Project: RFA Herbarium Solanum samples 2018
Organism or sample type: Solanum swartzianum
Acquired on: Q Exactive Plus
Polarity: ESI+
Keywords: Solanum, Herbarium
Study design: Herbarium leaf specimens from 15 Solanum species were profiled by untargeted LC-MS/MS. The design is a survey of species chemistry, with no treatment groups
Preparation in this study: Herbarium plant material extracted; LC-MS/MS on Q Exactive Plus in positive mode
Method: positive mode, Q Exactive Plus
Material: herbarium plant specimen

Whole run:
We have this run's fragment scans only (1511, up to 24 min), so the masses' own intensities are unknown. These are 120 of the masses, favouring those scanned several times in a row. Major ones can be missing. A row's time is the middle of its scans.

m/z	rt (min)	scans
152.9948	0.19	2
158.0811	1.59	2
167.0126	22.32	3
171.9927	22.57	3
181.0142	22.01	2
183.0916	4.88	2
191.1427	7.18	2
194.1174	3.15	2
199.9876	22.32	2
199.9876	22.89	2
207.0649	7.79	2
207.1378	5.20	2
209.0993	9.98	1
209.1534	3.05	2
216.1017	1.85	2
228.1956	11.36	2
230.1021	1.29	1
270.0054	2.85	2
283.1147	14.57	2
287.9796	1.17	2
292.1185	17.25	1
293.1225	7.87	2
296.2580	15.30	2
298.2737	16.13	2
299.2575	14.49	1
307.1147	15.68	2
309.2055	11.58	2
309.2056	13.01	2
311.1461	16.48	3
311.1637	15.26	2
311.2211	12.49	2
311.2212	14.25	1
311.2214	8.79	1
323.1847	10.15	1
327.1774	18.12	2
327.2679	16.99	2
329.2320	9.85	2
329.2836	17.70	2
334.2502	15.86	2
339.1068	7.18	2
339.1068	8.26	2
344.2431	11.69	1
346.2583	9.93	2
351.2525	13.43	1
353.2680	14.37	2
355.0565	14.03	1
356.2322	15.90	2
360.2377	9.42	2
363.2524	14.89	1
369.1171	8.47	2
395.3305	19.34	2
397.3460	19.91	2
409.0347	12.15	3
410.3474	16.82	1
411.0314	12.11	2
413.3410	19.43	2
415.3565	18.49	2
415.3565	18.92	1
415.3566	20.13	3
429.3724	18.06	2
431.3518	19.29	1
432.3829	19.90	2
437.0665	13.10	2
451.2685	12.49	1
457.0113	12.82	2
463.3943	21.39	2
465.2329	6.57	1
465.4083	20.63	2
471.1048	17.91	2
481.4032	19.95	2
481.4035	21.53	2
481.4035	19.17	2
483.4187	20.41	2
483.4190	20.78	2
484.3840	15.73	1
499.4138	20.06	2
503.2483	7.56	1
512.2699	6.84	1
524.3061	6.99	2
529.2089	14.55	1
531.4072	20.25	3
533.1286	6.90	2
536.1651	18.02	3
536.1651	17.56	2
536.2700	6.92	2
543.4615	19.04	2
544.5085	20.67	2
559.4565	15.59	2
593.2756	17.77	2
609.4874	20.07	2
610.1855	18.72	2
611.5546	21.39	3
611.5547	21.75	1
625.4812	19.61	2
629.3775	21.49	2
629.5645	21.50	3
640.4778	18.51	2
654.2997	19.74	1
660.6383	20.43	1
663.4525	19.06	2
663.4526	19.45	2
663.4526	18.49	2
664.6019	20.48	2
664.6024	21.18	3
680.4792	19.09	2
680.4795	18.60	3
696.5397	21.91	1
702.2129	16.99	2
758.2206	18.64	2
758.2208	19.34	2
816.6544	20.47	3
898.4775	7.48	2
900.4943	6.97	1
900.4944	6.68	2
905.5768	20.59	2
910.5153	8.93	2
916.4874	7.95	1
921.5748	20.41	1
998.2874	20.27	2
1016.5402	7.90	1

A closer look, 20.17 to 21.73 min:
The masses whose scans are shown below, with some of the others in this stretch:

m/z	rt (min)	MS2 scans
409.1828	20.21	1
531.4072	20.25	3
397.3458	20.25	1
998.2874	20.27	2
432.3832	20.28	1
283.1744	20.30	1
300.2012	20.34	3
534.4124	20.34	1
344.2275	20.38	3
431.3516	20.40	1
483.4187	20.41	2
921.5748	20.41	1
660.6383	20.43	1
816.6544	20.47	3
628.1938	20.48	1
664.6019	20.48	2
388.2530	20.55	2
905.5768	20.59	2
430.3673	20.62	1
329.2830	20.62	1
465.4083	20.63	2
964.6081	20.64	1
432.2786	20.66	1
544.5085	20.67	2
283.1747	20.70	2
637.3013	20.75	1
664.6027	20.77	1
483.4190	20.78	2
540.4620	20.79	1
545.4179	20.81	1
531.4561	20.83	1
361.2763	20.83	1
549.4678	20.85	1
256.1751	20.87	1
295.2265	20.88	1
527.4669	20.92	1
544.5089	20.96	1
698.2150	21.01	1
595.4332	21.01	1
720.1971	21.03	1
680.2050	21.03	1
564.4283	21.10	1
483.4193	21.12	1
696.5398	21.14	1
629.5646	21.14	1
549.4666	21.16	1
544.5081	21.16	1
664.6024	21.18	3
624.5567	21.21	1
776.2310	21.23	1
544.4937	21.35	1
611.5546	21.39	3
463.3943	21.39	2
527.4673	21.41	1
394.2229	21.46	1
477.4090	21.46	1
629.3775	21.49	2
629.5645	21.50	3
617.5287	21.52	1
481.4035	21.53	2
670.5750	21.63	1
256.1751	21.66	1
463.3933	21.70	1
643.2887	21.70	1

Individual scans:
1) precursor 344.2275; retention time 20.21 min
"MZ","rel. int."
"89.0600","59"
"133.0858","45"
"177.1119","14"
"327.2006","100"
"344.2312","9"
C14H30O8, seen as [M+NH4]+; assigned to heptaethylene glycol, OCCOCCOCCOCCOCCOCCOCCO. Confidence 0.94. Likely class: Organooxygen compounds.
Chance of each structure for C14H30O8 [M+NH4]+:
  heptaethylene glycol, OCCOCCOCCOCCOCCOCCOCCO 0.94
  other 0.06

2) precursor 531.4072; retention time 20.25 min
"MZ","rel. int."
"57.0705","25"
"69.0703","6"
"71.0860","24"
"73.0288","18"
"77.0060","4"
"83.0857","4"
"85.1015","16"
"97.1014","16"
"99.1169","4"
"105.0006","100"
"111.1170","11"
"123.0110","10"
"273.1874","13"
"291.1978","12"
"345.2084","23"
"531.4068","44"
C30H58O5S, [M+H]+: C(CCCCOC(=O)CCSCCC(=O)OCCCCCCCCCCCC)CC(O)CCCCC or an isomer (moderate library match). Chain isomers are possible. Class: Organic acids and derivatives > Carboxylic acids and derivatives.

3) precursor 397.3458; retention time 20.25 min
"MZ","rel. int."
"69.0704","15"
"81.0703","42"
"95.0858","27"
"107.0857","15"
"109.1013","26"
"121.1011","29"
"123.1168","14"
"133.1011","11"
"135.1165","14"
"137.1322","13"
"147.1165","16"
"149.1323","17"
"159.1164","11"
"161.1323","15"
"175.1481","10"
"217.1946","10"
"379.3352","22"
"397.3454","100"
Ion formula C28H45O+; adduct and structure open. Confidence 1.00. Likely class: Steroids and steroid derivatives.

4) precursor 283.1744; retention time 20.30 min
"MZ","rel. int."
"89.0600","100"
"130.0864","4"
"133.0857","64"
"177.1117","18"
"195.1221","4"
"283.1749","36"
[M+H]+, C12H26O7, O(CCO)CCOCCOCCOCCOCCO, Hexaethylene glycol [level 2]. (Organic oxygen compounds > Organooxygen compounds)

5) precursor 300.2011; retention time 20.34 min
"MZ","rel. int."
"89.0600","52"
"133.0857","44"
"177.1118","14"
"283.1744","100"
C12H26O7, seen as [M+NH4]+; assigned to Hexaethylene glycol, OCCOCCOCCOCCOCCOCCO. Confidence 0.94. Likely class: Organooxygen compounds.
Chance of each structure for C12H26O7 [M+NH4]+:
  Hexaethylene glycol, OCCOCCOCCOCCOCCOCCO 0.94
  other 0.06

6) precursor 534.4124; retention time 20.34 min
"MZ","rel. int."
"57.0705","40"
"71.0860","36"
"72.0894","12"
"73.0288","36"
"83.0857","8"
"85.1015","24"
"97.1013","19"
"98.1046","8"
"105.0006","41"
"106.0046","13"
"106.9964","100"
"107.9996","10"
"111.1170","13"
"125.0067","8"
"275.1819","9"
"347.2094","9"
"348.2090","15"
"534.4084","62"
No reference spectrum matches. No confident formula. Small ions: 111.1170 C8H15+, 97.1013 C7H13+, 85.1015 C6H13+, 83.0857 C6H11+.

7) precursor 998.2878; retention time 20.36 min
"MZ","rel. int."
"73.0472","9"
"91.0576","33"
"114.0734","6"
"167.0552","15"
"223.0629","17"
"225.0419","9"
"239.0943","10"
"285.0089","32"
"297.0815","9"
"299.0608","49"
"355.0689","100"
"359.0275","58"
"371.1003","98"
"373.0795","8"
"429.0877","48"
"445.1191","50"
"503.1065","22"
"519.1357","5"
Likely siloxane background ion. Confidence 0.95.

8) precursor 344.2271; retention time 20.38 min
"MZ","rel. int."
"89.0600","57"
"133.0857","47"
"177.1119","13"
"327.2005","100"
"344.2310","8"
C14H30O8, seen as [M+NH4]+; assigned to heptaethylene glycol, OCCOCCOCCOCCOCCOCCOCCO. Confidence 0.95. Likely class: Organooxygen compounds.
Chance of each structure for C14H30O8 [M+NH4]+:
  heptaethylene glycol, OCCOCCOCCOCCOCCOCCOCCO 0.95
  other 0.05

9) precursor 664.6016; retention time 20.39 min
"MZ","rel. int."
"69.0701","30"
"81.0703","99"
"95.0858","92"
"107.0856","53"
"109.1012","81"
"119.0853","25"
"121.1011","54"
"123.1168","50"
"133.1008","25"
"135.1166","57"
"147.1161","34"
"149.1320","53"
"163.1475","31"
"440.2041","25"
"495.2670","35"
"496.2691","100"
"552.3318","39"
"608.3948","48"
Ion C45H78NO2+, likely [M+NH4]+ of C45H74O2; structure open. Confidence 0.88. Likely class: Prenol lipids.
Chance of each structure for C45H74O2 [M+NH4]+:
  CC(C)=CCCC(C)=CCCC(C)=CCCC(C)C(=O)CCC(C)=CCCC(C)=CCCC(C)=CCCC(C)=CCCC(C)=CCO 0.05
  CC(=CCCC(C)=CCCC(C)=CCCC(C)=CCCC(C)=CCCC(C)=CCCC(C)=CCCC(C)=CCO)CC=CC(C)(C)O 0.04
  CC(C)=CCCC(C)=CCCC(C)=CCCC(C)=CCCC(C)=CCCC(C)=CCCC(C)=CCCC(C)=CCCC1(C)OC1CO 0.04
  CC(C)=CCCC(C)=CCCC(C)=CCCC(C)=CCCC(C)=CCCC1(C)OC1CCC(C)=CCCC(C)=CCCC(C)=CCO 0.04
  other 0.83

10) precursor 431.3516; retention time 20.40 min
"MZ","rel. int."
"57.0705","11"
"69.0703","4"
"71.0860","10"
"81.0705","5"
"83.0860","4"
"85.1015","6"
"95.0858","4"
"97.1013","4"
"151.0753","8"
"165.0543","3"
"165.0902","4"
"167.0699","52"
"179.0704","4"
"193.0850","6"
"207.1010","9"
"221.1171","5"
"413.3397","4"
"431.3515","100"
Ion C28H47O3+, likely [M+H]+ of C28H46O3; structure open. Confidence 0.76. Likely class: Prenol lipids.
Chance of each structure for C28H46O3 [M+H]+:
  CC(=CCC1=C(O)C(C)=C(C)C(=O)C1=O)CCCC(C)CCCC(C)CCCC(C)C 0.25
  CC1=C(C)C2=C(CCC(C)(CCCC(C)CCCC(C)CCCC(C)C)O2)C(=O)C1=O 0.19
  2-hexadecyl-2,7,8-trimethyl-3,4-dihydrochromene-5,6-dione, CCCCCCCCCCCCCCCCC1(C)CCC2=C(O1)C(C)=C(C)C(=O)C2=O 0.03
  other 0.53

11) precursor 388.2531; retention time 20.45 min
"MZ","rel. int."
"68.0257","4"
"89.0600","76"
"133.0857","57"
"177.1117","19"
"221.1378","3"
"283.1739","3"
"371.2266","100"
C16H34O9, seen as [M+NH4]+; assigned to Octaethylene glycol, OCCOCCOCCOCCOCCOCCOCCOCCO. Confidence 0.92. Likely class: Organooxygen compounds.
Chance of each structure for C16H34O9 [M+NH4]+:
  Octaethylene glycol, OCCOCCOCCOCCOCCOCCOCCOCCO 0.92
  other 0.08

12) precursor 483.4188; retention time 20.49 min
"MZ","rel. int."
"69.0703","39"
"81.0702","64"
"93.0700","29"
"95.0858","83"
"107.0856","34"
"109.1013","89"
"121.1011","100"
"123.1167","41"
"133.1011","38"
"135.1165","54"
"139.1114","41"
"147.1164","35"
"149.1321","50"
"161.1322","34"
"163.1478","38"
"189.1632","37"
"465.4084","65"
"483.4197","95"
Ion formula C33H55O2+; adduct and structure open. Confidence 0.97.

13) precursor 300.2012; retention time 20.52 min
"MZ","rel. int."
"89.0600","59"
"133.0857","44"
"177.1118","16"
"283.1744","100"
C12H26O7, seen as [M+NH4]+; assigned to Hexaethylene glycol, OCCOCCOCCOCCOCCOCCO. Confidence 0.94. Likely class: Organooxygen compounds.
Chance of each structure for C12H26O7 [M+NH4]+:
  Hexaethylene glycol, OCCOCCOCCOCCOCCOCCO 0.94
  other 0.06

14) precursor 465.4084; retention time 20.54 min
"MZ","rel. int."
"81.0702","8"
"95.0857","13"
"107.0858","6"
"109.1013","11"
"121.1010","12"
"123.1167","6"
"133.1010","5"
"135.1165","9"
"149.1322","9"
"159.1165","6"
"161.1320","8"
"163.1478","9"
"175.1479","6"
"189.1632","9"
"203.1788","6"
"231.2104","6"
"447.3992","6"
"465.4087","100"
Ion formula C33H53O+; adduct and structure open. Another ion of the same compound would help confirm this. Confidence 0.94.

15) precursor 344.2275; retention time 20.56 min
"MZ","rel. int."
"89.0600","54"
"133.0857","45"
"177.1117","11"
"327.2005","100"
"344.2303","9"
C14H30O8, seen as [M+NH4]+; assigned to heptaethylene glycol, OCCOCCOCCOCCOCCOCCOCCO. Confidence 0.94. Likely class: Organooxygen compounds.
Chance of each structure for C14H30O8 [M+NH4]+:
  heptaethylene glycol, OCCOCCOCCOCCOCCOCCOCCO 0.94
  other 0.06

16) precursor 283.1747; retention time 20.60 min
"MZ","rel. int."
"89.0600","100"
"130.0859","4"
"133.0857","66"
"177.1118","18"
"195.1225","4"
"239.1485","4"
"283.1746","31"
C12H26O7, seen as [M+H]+. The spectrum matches Hexaethylene glycol, OCCOCCOCCOCCOCCOCCO (MSI level 2). (Organooxygen compounds)

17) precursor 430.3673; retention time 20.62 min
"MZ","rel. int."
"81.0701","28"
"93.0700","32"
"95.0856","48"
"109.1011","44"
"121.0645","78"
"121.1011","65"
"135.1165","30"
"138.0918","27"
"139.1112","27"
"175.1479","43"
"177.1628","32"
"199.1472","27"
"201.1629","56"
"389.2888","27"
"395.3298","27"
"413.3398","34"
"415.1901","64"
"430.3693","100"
Tentative composition C28H48NO2+. Confidence 0.80.

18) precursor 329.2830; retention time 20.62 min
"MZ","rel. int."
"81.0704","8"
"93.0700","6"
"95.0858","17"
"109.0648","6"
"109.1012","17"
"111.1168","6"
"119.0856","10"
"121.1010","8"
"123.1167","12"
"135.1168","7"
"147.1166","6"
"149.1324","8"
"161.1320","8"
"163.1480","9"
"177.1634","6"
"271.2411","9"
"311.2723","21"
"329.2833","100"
Ion formula C23H37O+; adduct and structure open. Confidence 0.92.

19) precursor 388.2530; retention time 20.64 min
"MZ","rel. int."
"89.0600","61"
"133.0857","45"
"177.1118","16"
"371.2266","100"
C16H34O9, seen as [M+NH4]+; assigned to Octaethylene glycol, OCCOCCOCCOCCOCCOCCOCCOCCO. Confidence 0.92. Likely class: Organooxygen compounds.
Chance of each structure for C16H34O9 [M+NH4]+:
  Octaethylene glycol, OCCOCCOCCOCCOCCOCCOCCOCCO 0.92
  other 0.08

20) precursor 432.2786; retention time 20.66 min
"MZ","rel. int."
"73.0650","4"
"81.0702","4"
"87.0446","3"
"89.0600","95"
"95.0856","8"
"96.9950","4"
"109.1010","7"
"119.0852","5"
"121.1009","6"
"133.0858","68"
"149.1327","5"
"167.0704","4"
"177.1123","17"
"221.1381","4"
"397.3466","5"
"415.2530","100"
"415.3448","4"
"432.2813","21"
[M+NH4]+ of C18H38O10: Nonaethylene glycol, OCCOCCOCCOCCOCCOCCOCCOCCOCCO, or an isomer much like it. Confidence 0.90. Likely class: Organooxygen compounds.
Chance of each structure for C18H38O10 [M+NH4]+:
  Nonaethylene glycol, OCCOCCOCCOCCOCCOCCOCCOCCOCCO 0.42
  other 0.58

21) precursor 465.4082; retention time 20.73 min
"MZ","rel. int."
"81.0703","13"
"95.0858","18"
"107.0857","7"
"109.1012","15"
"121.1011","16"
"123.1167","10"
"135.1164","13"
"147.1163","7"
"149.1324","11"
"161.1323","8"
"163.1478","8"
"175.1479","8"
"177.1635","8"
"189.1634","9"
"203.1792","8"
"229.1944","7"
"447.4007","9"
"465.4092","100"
Tentative composition C33H53O+. Another ion of the same compound would help confirm this. Confidence 0.77.

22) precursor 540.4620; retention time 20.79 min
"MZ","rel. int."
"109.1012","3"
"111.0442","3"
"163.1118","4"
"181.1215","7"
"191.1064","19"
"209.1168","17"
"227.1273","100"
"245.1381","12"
The ion is best explained as C32H62NO5+.

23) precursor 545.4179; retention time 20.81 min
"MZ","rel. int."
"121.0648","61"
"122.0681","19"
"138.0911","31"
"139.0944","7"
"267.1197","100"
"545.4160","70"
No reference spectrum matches. No confident formula. Small ions: 138.0911 C8H12NO+, 121.0648 C8H9O+.

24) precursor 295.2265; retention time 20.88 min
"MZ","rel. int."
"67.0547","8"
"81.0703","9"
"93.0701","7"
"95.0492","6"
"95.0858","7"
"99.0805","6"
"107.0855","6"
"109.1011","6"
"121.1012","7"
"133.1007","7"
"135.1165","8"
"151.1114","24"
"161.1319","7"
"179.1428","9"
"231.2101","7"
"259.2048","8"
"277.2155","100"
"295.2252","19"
Ion C18H31O3+, likely [M+H]+ of C18H30O3; structure open. Confidence 0.98. Likely class: Fatty Acyls.

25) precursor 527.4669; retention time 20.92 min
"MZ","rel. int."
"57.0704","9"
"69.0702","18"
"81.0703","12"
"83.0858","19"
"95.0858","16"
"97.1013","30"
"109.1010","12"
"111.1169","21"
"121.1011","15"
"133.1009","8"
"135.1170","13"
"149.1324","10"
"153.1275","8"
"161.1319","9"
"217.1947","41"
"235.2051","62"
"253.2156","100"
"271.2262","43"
Ion C32H63O5+, likely [M+H]+ of C32H62O5; structure open. Confidence 0.78.

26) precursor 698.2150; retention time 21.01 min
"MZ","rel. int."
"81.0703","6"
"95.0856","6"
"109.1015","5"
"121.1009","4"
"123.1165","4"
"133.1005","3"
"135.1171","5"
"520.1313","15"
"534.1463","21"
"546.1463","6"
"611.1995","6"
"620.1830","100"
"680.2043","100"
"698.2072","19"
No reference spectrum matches. Formula candidates: C31H37N3NaO14+, score 0.19. Losses from the precursor: H2O to 680.2043. Small ions: 109.1015 C8H13+, 95.0856 C7H11+.

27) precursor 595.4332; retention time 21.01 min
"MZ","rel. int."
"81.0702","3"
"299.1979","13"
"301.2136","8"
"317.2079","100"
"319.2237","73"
Ion C36H60NaO5+, likely [M+Na]+ of C36H60O5; structure open. Confidence 0.82.

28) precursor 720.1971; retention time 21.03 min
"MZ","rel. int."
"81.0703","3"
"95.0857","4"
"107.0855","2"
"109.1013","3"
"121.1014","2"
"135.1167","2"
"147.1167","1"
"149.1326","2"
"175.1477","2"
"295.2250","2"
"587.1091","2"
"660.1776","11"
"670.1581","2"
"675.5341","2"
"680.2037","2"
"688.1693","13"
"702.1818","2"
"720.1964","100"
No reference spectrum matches. No confident formula. Losses from the precursor: C2H4O2 to 660.1776. Small ions: 149.1326 C11H17+, 135.1167 C10H15+, 121.1014 C9H13+, 109.1013 C8H13+, 95.0857 C7H11+.

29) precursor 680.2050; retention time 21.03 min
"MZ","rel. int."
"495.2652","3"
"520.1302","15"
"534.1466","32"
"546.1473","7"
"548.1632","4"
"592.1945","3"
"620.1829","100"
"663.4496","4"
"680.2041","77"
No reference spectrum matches. Formula candidates: C31H35N3NaO13+, score 0.16. Losses from the precursor: C2H4O2 to 620.1829, C6H10O4 to 534.1466.

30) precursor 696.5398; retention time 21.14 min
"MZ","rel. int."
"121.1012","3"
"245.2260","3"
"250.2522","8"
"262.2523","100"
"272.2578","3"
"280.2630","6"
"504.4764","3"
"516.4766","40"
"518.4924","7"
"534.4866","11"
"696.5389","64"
Ion C40H74NO8+, likely [M+H]+ of C40H73NO8; structure open. Confidence 0.95. Likely class: Sphingolipids.

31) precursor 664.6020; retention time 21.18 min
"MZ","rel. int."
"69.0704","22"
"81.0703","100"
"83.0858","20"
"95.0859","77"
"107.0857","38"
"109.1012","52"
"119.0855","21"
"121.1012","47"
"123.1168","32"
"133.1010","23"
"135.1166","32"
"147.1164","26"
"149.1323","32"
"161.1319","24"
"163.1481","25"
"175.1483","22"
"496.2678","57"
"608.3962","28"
Ion C45H78NO2+, likely [M+NH4]+ of C45H74O2; structure open. A better scan would help confirm this. Confidence 0.84.
Chance of each structure for C45H74O2 [M+NH4]+:
  CC(C)=CCCC(C)=CCCC(C)=CCCC(C)C(=O)CCC(C)=CCCC(C)=CCCC(C)=CCCC(C)=CCCC(C)=CCO 0.04
  CC(=CCCC(C)=CCCC(C)=CCCC(C)=CCCC(C)=CCCC(C)=CCCC(C)=CCCC(C)=CCO)CC=CC(C)(C)O 0.03
  CC(C)=CCCC(C)=CCCC(C)=CCCC(C)=CCCC(C)=CCCC(C)=CCCC(C)=CCCC(C)=CCCC1(C)OC1CO 0.03
  CC(C)=CCCC(C)=CCCC(C)=CCCC(C)=CCCC(C)=CCCC1(C)OC1CCC(C)=CCCC(C)=CCCC(C)=CCO 0.03
  other 0.87

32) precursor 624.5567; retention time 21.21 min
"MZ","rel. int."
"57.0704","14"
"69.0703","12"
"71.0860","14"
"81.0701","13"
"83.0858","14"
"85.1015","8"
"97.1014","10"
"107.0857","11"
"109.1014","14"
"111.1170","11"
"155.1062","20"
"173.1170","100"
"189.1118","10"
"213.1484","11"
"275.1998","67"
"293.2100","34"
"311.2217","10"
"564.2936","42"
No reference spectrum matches. No confident formula. Small ions: 173.1170 C9H17O3+, 155.1062 C9H15O2+, 109.1014 C8H13+, 83.0858 C6H11+, 81.0701 C6H9+.

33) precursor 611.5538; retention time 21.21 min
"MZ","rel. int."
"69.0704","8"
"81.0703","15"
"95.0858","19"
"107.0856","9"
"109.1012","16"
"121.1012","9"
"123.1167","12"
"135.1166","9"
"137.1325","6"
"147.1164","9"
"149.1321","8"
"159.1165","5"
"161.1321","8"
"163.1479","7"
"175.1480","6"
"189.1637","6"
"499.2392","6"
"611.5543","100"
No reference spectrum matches. No confident formula. Small ions: 135.1166 C10H15+, 123.1167 C9H15+, 121.1012 C9H13+, 109.1012 C8H13+, 95.0858 C7H11+.

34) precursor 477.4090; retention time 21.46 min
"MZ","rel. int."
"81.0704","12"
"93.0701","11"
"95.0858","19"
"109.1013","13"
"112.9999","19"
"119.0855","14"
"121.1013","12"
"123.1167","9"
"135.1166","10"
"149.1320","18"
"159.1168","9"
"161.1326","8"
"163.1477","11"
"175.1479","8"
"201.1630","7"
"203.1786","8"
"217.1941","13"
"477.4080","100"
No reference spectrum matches. No confident formula. Small ions: 149.1320 C11H17+, 121.1013 C9H13+, 119.0855 C9H11+, 109.1013 C8H13+, 95.0858 C7H11+.

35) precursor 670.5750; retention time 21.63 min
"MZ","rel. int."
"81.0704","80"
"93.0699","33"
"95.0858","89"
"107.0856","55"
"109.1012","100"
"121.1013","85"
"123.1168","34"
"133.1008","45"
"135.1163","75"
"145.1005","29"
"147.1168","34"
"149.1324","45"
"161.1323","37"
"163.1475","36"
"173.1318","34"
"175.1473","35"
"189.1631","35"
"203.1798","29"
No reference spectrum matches. Formula candidates: C43H76NO4+, score 0.48. Small ions: 135.1163 C10H15+, 121.1013 C9H13+, 109.1012 C8H13+, 107.0856 C8H11+, 95.0858 C7H11+.

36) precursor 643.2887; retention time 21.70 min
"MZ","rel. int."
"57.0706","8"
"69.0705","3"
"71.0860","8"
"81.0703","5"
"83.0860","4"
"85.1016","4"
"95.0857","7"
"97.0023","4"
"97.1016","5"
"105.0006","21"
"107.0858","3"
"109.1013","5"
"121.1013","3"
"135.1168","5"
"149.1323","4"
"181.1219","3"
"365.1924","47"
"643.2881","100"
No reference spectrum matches. Formula candidates: C30H47N2O11S+, score 0.16. Small ions: 149.1323 C11H17+, 135.1168 C10H15+, 109.1013 C8H13+, 107.0858 C8H11+, 95.0857 C7H11+.

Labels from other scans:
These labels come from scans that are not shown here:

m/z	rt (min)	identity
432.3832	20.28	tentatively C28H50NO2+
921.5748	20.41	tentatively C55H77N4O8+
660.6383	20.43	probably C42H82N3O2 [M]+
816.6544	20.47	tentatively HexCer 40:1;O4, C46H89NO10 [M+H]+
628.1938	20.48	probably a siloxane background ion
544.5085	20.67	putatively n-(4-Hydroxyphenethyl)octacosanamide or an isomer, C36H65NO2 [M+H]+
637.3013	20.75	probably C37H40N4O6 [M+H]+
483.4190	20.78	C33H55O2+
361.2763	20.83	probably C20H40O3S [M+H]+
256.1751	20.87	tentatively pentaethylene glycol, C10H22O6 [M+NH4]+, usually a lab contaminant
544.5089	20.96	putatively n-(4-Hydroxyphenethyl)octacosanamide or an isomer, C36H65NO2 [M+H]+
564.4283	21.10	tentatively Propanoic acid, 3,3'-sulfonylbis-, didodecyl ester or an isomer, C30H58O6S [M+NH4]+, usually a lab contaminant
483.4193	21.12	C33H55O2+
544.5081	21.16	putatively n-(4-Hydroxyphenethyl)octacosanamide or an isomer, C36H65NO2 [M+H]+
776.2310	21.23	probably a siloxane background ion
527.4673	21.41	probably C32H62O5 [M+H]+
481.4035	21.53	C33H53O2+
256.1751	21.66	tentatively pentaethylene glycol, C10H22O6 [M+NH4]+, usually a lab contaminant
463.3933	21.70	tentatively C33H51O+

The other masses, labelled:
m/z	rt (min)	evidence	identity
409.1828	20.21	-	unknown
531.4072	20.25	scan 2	tentatively CCCCCCCCCCCCOC(=O)CCSCCC(=O)OCCCCCCC(O)CCCCC or an isomer, C30H58O5S [M+H]+, usually a lab contaminant
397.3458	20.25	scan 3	C28H45O+
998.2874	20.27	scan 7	probably a siloxane background ion
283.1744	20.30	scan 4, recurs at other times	putatively Hexaethylene glycol, C12H26O7 [M+H]+, usually a lab contaminant (perhaps background, or a peak's tail)
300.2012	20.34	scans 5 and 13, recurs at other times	Hexaethylene glycol, C12H26O7 [M+NH4]+, usually a lab contaminant (perhaps background, or a peak's tail)
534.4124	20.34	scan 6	unknown
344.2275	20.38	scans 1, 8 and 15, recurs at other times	heptaethylene glycol, C14H30O8 [M+NH4]+, usually a lab contaminant (perhaps background, or a peak's tail)
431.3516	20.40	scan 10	probably C28H46O3 [M+H]+
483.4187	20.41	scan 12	C33H55O2+
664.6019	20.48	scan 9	probably C45H74O2 [M+NH4]+
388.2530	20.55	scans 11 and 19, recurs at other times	Octaethylene glycol, C16H34O9 [M+NH4]+, usually a lab contaminant (perhaps background, or a peak's tail)
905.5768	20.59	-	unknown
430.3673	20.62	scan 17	tentatively C28H48NO2+
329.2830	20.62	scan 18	C23H37O+
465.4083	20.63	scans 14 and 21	probably C33H53O+
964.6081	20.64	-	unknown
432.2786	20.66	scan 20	Nonaethylene glycol or an isomer, C18H38O10 [M+NH4]+, usually a lab contaminant
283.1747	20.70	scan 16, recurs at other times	putatively Hexaethylene glycol, C12H26O7 [M+H]+, usually a lab contaminant (perhaps background, or a peak's tail)
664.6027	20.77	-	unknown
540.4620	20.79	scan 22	C32H62NO5+
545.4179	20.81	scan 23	unknown
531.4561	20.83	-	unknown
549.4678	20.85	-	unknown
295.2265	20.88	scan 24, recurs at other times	probably C18H30O3 [M+H]+ (perhaps background, or a peak's tail)
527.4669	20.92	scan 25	probably C32H62O5 [M+H]+
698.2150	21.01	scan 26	unknown
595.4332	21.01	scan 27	probably C36H60O5 [M+Na]+
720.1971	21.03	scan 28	unknown
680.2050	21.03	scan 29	unknown
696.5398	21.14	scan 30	probably C40H73NO8 [M+H]+
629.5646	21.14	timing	probably [M+H-H2O]+ of the molecule that gives 664.6024 (C45H74O2)
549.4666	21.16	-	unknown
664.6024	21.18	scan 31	probably C45H74O2 [M+NH4]+
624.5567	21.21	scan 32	unknown
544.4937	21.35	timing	probably [M+NH4]+ of the molecule that gives 527.4673 (C32H62O5)
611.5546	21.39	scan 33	unknown
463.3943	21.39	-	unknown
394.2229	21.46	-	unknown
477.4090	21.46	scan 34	unknown
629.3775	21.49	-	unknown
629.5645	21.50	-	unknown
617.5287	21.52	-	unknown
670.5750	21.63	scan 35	unknown
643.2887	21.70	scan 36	unknown

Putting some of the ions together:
- At 21.18 min, 2 masses probably come from one molecule, C45H74O2: 664.6024 [M+NH4]+ and 629.5646 [M+H-H2O]+.
- At 21.41 min, 2 masses probably come from one molecule, C32H62O5: 527.4673 [M+H]+ and 544.4937 [M+NH4]+.